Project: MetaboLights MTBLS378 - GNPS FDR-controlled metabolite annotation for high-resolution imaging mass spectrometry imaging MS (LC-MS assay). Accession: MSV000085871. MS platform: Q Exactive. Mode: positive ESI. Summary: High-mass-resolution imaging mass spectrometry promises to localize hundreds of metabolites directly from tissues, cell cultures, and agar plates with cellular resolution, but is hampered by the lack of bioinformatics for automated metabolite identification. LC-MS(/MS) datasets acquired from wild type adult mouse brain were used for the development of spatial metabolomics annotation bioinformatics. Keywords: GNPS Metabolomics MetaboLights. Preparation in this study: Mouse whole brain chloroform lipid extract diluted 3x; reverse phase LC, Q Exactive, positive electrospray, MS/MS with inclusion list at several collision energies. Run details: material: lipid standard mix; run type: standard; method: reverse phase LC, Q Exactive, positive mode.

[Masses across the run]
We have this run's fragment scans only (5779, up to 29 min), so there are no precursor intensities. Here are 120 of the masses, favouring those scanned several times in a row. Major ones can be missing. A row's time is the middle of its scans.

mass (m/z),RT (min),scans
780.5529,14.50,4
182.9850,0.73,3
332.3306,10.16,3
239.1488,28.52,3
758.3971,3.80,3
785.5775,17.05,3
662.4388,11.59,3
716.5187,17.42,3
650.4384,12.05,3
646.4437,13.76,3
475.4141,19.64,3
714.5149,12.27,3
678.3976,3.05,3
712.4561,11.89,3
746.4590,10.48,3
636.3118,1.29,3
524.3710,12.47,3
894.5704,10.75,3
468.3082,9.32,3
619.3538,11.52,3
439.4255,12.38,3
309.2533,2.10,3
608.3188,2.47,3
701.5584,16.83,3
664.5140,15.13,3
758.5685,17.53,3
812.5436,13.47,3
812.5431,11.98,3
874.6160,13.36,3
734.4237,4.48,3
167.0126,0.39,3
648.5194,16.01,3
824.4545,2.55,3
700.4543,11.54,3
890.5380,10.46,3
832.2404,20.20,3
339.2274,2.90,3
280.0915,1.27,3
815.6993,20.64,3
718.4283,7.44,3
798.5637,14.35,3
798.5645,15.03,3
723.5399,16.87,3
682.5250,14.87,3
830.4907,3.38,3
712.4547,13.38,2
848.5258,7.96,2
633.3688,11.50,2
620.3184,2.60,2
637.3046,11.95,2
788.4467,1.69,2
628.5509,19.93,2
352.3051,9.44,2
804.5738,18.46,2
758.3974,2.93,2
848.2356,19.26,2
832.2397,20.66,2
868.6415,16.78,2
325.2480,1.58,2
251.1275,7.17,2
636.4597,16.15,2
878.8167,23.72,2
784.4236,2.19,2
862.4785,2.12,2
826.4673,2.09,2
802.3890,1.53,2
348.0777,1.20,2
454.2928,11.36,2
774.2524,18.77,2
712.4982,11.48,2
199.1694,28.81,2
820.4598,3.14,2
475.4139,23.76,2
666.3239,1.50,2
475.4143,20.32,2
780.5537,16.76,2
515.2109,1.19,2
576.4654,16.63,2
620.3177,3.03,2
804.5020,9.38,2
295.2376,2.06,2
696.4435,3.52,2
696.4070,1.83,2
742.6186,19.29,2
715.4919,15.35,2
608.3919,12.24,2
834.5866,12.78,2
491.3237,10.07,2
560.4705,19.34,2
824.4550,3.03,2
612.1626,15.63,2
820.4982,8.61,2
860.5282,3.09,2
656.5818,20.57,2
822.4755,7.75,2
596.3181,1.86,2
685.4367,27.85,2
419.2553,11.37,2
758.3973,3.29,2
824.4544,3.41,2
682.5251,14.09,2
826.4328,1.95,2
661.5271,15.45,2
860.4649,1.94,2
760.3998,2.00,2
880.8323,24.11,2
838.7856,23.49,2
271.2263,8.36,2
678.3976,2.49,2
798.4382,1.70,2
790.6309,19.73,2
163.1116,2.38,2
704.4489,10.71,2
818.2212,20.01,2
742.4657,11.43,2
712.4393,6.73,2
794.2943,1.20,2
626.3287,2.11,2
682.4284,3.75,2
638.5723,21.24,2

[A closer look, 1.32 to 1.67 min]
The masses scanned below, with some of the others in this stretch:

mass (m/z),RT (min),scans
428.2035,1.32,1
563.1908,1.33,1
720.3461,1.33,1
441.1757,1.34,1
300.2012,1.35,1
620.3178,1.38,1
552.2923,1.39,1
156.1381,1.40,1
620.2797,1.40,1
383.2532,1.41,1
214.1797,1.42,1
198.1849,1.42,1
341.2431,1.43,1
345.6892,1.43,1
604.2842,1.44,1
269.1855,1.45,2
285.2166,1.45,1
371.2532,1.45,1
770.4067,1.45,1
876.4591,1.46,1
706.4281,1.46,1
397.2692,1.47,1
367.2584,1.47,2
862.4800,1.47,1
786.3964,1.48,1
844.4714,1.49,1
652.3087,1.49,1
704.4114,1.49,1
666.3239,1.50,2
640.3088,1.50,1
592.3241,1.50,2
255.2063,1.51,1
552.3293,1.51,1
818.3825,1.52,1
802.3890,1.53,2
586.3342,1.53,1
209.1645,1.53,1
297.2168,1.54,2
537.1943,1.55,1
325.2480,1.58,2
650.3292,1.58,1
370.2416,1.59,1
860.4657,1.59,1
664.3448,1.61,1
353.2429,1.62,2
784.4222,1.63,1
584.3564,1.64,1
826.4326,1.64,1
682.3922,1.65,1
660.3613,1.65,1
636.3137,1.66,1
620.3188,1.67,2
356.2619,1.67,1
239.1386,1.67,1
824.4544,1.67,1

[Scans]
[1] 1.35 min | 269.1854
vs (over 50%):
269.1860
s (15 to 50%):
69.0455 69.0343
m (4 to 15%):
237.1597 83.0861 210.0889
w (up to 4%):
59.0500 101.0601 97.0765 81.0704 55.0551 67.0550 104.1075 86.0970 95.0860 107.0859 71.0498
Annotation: Best ion formula, uncertain: C14H25N2O3+. Confidence 0.58.
Peak formulas, by exact mass:
- 55.0551 C4H7+
- 59.0500 C3H7O+
- 69.0343 C4H5O+
- 69.0455 C3H5N2+
- 81.0704 C6H9+ (loss of C8H16N2O3)
- 83.0861 C6H11+ (loss of C8H14N2O3)
- 97.0765 C5H9N2+ (loss of C9H16O3)
- 101.0601 C5H9O2+ (loss of C9H16N2O)
- 269.1860 C14H25N2O3+ (precursor)

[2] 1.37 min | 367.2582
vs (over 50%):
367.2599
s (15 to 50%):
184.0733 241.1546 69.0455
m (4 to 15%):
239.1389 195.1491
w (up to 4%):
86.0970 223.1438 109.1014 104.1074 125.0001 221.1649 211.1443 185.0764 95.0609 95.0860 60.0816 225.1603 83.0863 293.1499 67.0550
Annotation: By mass alone: 109.1014 C8H13+, 104.1074 C5H14NO+, 86.0970 C5H12N+, 69.0455 C3H5N2+. Formula: undetermined. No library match.

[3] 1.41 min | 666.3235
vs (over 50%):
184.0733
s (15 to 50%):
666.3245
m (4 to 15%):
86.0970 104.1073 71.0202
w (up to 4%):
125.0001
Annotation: By mass alone: 104.1073 C5H14NO+, 86.0970 C5H12N+. Formula candidates: C30H53NO13P+, score 0.43; C35H49NNaO10+, score 0.11. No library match.

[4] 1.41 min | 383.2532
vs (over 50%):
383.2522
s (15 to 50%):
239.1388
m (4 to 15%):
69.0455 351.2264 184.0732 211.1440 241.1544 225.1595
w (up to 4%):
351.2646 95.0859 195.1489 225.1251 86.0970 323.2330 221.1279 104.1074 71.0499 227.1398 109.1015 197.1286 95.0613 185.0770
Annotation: By mass alone: 95.0859 C7H11+, 69.0455 C3H5N2+. Formula: undetermined. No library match.

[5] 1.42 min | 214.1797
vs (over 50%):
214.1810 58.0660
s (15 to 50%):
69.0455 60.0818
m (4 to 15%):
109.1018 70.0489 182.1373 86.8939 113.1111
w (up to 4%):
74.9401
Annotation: By mass alone: 109.1018 C8H13+, 58.0660 C3H8N+. Formula: undetermined. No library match.

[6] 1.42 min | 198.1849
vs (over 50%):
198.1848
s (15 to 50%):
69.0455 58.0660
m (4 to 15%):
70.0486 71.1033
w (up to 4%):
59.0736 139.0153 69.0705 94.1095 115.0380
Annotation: The ion is C12H24NO+. Another ion of the same compound would help confirm this.

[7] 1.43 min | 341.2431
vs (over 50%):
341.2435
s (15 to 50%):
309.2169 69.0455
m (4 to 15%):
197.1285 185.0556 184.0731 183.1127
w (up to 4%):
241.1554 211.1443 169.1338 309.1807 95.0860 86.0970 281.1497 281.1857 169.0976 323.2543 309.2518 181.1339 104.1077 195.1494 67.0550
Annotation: By mass alone: 169.0976 C8H13N2O2+, 95.0860 C7H11+, 86.0970 C5H12N+, 69.0455 C3H5N2+. Formula: undetermined. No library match.

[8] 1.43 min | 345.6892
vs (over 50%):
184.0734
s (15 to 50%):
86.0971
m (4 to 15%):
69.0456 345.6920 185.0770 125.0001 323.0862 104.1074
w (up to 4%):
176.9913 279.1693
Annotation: By mass alone: 86.0971 C5H12N+, 69.0456 C3H5N2+. Formula: undetermined. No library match.

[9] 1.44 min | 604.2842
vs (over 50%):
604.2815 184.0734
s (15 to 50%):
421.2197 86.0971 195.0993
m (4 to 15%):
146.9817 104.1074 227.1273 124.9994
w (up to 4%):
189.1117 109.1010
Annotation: By mass alone: 104.1074 C5H14NO+, 86.0971 C5H12N+. Formula: undetermined. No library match.

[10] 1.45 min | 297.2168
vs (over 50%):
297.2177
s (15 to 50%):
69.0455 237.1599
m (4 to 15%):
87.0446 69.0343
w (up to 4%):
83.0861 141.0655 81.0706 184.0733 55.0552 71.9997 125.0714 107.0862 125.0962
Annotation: Best ion formula, uncertain: C16H29N2O3+. Confidence 0.58.
Peak formulas, by exact mass:
- 55.0552 C4H7+
- 69.0343 C4H5O+
- 69.0455 C3H5N2+
- 81.0706 C6H9+
- 83.0861 C6H11+
- 87.0446 C4H7O2+
- 125.0714 C6H9N2O+ (loss of C10H20O2)
- 141.0655 C6H9N2O2+ (loss of C10H20O)
- 237.1599 C13H21N2O2+ (loss of C3H8O)
- 297.2177 C16H29N2O3+ (precursor)

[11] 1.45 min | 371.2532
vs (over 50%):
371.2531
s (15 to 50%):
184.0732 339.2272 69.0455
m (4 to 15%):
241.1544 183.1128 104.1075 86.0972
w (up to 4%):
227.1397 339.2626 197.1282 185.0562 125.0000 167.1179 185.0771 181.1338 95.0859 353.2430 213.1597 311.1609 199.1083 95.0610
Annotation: By mass alone: 104.1075 C5H14NO+, 86.0972 C5H12N+, 69.0455 C3H5N2+. Formula: undetermined. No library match.

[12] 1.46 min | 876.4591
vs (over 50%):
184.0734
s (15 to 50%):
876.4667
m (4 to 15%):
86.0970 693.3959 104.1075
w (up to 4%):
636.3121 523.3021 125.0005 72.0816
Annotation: By mass alone: 104.1075 C5H14NO+, 86.0970 C5H12N+. Formula: undetermined. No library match.

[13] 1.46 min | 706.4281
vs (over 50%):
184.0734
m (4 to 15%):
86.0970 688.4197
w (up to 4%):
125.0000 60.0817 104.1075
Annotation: Best ion formula, uncertain: C35H65NO11P+.
Peak formulas, by exact mass:
- 86.0970 C5H12N+
- 688.4197 C35H63NO10P+ (loss of H2O)

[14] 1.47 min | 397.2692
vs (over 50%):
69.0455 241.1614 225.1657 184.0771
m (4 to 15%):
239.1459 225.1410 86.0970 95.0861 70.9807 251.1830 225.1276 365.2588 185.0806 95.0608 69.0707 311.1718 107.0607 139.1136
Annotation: By mass alone: 95.0861 C7H11+, 95.0608 C5H7N2+, 86.0970 C5H12N+, 69.0707 C5H9+, 69.0455 C3H5N2+. Formula: undetermined. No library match.

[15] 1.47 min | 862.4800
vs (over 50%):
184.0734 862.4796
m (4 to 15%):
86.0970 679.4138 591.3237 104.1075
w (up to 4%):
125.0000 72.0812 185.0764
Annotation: By mass alone: 104.1075 C5H14NO+, 86.0970 C5H12N+. Formula: undetermined. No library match.

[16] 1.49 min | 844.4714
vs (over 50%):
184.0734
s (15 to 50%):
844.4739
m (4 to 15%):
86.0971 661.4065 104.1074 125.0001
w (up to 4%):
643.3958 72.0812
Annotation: By mass alone: 104.1074 C5H14NO+, 86.0971 C5H12N+. Formula: undetermined. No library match.

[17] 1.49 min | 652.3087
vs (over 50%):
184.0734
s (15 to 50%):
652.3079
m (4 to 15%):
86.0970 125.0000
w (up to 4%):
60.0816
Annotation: By mass alone: 86.0970 C5H12N+. Formula candidates: C29H51NO13P+, score 0.57; C34H47NNaO10+, score 0.40. If right, neutral C29H50NO13P, [M+H]+. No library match.

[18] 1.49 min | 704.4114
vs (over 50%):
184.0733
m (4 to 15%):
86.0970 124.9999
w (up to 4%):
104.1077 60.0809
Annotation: Best ion formula, uncertain: C35H63NO11P+.
Peak formulas, by exact mass:
- 86.0970 C5H12N+

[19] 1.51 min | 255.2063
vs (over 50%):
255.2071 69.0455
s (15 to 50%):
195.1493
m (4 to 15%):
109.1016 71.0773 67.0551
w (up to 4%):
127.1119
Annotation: Best ion formula, uncertain: C14H27N2O2+. Another ion of the same compound would help confirm this. Confidence 0.73.
Peak formulas, by exact mass:
- 67.0551 C5H7+ (loss of C9H20N2O2)
- 69.0455 C3H5N2+ (loss of C11H22O2)
- 109.1016 C8H13+ (loss of C6H14N2O2)
- 195.1493 C11H19N2O+ (loss of C3H8O)
- 255.2071 C14H27N2O2+ (precursor)

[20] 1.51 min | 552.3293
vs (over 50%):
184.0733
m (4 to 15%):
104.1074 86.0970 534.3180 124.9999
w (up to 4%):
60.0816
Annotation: A weak lead: LPC 18:2;O2, C26H50NO9P, [M+H]+. Confidence 0.91.
Peak formulas, by exact mass:
- 86.0970 C5H12N+
- 104.1074 C5H14NO+

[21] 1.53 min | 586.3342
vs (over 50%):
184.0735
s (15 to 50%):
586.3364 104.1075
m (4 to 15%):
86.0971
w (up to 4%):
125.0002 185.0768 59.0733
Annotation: By mass alone: 104.1075 C5H14NO+, 86.0971 C5H12N+. Possible markers: 104.1075 (choline). Formula: undetermined. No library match.

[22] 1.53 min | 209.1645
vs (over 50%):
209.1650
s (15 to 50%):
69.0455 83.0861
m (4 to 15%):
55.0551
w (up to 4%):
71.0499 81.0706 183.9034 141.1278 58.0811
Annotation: [M+H]+ of C12H20N2O; best candidate, uncertain: 9-imidazol-1-ylnonan-2-one, CC(=O)CCCCCCCn1ccnc1. Confidence 0.68.
Ranked candidates for C12H20N2O [M+H]+:
- 0.68 9-imidazol-1-ylnonan-2-one, CC(=O)CCCCCCCn1ccnc1
- 0.32 something else
Peak formulas, by exact mass:
- 55.0551 C4H7+ (loss of C8H14N2O)
- 69.0455 C3H5N2+ (loss of C9H16O)
- 81.0706 C6H9+ (loss of C6H12N2O)
- 83.0861 C6H11+ (loss of C6H10N2O)
- 141.1278 C9H17O+ (loss of C3H4N2)
- 209.1650 C12H21N2O+ (precursor)

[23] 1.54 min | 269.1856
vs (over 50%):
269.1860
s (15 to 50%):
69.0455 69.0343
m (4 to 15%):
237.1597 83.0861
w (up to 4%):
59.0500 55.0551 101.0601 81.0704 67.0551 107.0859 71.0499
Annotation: Best ion formula, uncertain: C14H25N2O3+. Confidence 0.58.
Peak formulas, by exact mass:
- 55.0551 C4H7+
- 59.0500 C3H7O+
- 69.0343 C4H5O+
- 69.0455 C3H5N2+
- 81.0704 C6H9+ (loss of C8H16N2O3)
- 83.0861 C6H11+ (loss of C8H14N2O3)
- 101.0601 C5H9O2+ (loss of C9H16N2O)
- 269.1860 C14H25N2O3+ (precursor)

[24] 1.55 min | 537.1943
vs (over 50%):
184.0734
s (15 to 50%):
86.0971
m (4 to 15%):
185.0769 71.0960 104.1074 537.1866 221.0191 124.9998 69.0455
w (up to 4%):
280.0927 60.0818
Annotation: By mass alone: 104.1074 C5H14NO+, 86.0971 C5H12N+, 69.0455 C3H5N2+. Formula: undetermined. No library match.

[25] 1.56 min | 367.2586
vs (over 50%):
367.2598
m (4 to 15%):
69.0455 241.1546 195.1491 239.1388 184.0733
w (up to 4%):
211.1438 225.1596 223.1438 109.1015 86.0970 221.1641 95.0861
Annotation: By mass alone: 109.1015 C8H13+, 86.0970 C5H12N+, 69.0455 C3H5N2+. Formula: undetermined. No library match.

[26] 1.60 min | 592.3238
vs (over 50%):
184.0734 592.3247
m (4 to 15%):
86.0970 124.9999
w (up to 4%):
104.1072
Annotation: By mass alone: 86.0970 C5H12N+. Formula candidates: C28H51NO10P+, score 0.65; C33H47NNaO7+, score 0.32. If right, neutral C28H50NO10P, [M+H]+. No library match.

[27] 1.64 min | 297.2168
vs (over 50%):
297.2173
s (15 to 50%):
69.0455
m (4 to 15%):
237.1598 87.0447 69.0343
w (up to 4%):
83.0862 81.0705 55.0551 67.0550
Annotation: Best ion formula, uncertain: C16H29N2O3+. Confidence 0.58.
Peak formulas, by exact mass:
- 69.0343 C4H5O+
- 69.0455 C3H5N2+
- 81.0705 C6H9+
- 83.0862 C6H11+
- 87.0447 C4H7O2+
- 237.1598 C13H21N2O2+ (loss of C3H8O)
- 297.2173 C16H29N2O3+ (precursor)

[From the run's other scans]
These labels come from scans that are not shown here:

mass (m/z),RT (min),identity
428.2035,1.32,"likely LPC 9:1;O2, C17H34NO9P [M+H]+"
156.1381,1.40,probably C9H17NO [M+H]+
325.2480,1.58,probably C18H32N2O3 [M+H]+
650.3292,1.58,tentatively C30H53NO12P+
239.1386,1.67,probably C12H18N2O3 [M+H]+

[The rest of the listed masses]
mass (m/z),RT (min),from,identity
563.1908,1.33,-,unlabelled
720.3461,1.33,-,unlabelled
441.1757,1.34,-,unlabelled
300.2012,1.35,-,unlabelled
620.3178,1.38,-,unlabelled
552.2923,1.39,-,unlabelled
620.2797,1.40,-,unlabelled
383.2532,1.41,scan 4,unlabelled
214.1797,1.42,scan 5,unlabelled
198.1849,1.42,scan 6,probably C12H24NO+
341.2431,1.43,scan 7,unlabelled
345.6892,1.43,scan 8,unlabelled
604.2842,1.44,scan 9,unlabelled
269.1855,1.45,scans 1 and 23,tentatively C14H25N2O3+
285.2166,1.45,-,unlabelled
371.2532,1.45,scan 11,unlabelled
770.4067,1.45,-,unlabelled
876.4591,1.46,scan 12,unlabelled
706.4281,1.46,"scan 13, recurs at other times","tentatively C35H65NO11P+ (perhaps background, or a peak's tail)"
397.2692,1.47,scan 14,unlabelled
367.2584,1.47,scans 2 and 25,unlabelled
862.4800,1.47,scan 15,unlabelled
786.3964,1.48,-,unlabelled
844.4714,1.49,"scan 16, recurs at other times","unlabelled (perhaps background, or a peak's tail)"
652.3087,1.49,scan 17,unlabelled
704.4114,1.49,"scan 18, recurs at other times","tentatively C35H63NO11P+ (perhaps background, or a peak's tail)"
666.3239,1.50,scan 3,unlabelled
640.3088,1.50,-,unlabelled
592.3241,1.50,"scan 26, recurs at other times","unlabelled (perhaps background, or a peak's tail)"
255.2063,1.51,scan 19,tentatively C14H27N2O2+
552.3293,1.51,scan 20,"tentatively LPC 18:2;O2, C26H50NO9P [M+H]+"
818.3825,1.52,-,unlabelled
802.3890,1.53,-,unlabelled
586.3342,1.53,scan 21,unlabelled
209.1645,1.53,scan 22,"tentatively 9-imidazol-1-ylnonan-2-one, C12H20N2O [M+H]+"
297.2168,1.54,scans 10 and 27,tentatively C16H29N2O3+
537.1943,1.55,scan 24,unlabelled
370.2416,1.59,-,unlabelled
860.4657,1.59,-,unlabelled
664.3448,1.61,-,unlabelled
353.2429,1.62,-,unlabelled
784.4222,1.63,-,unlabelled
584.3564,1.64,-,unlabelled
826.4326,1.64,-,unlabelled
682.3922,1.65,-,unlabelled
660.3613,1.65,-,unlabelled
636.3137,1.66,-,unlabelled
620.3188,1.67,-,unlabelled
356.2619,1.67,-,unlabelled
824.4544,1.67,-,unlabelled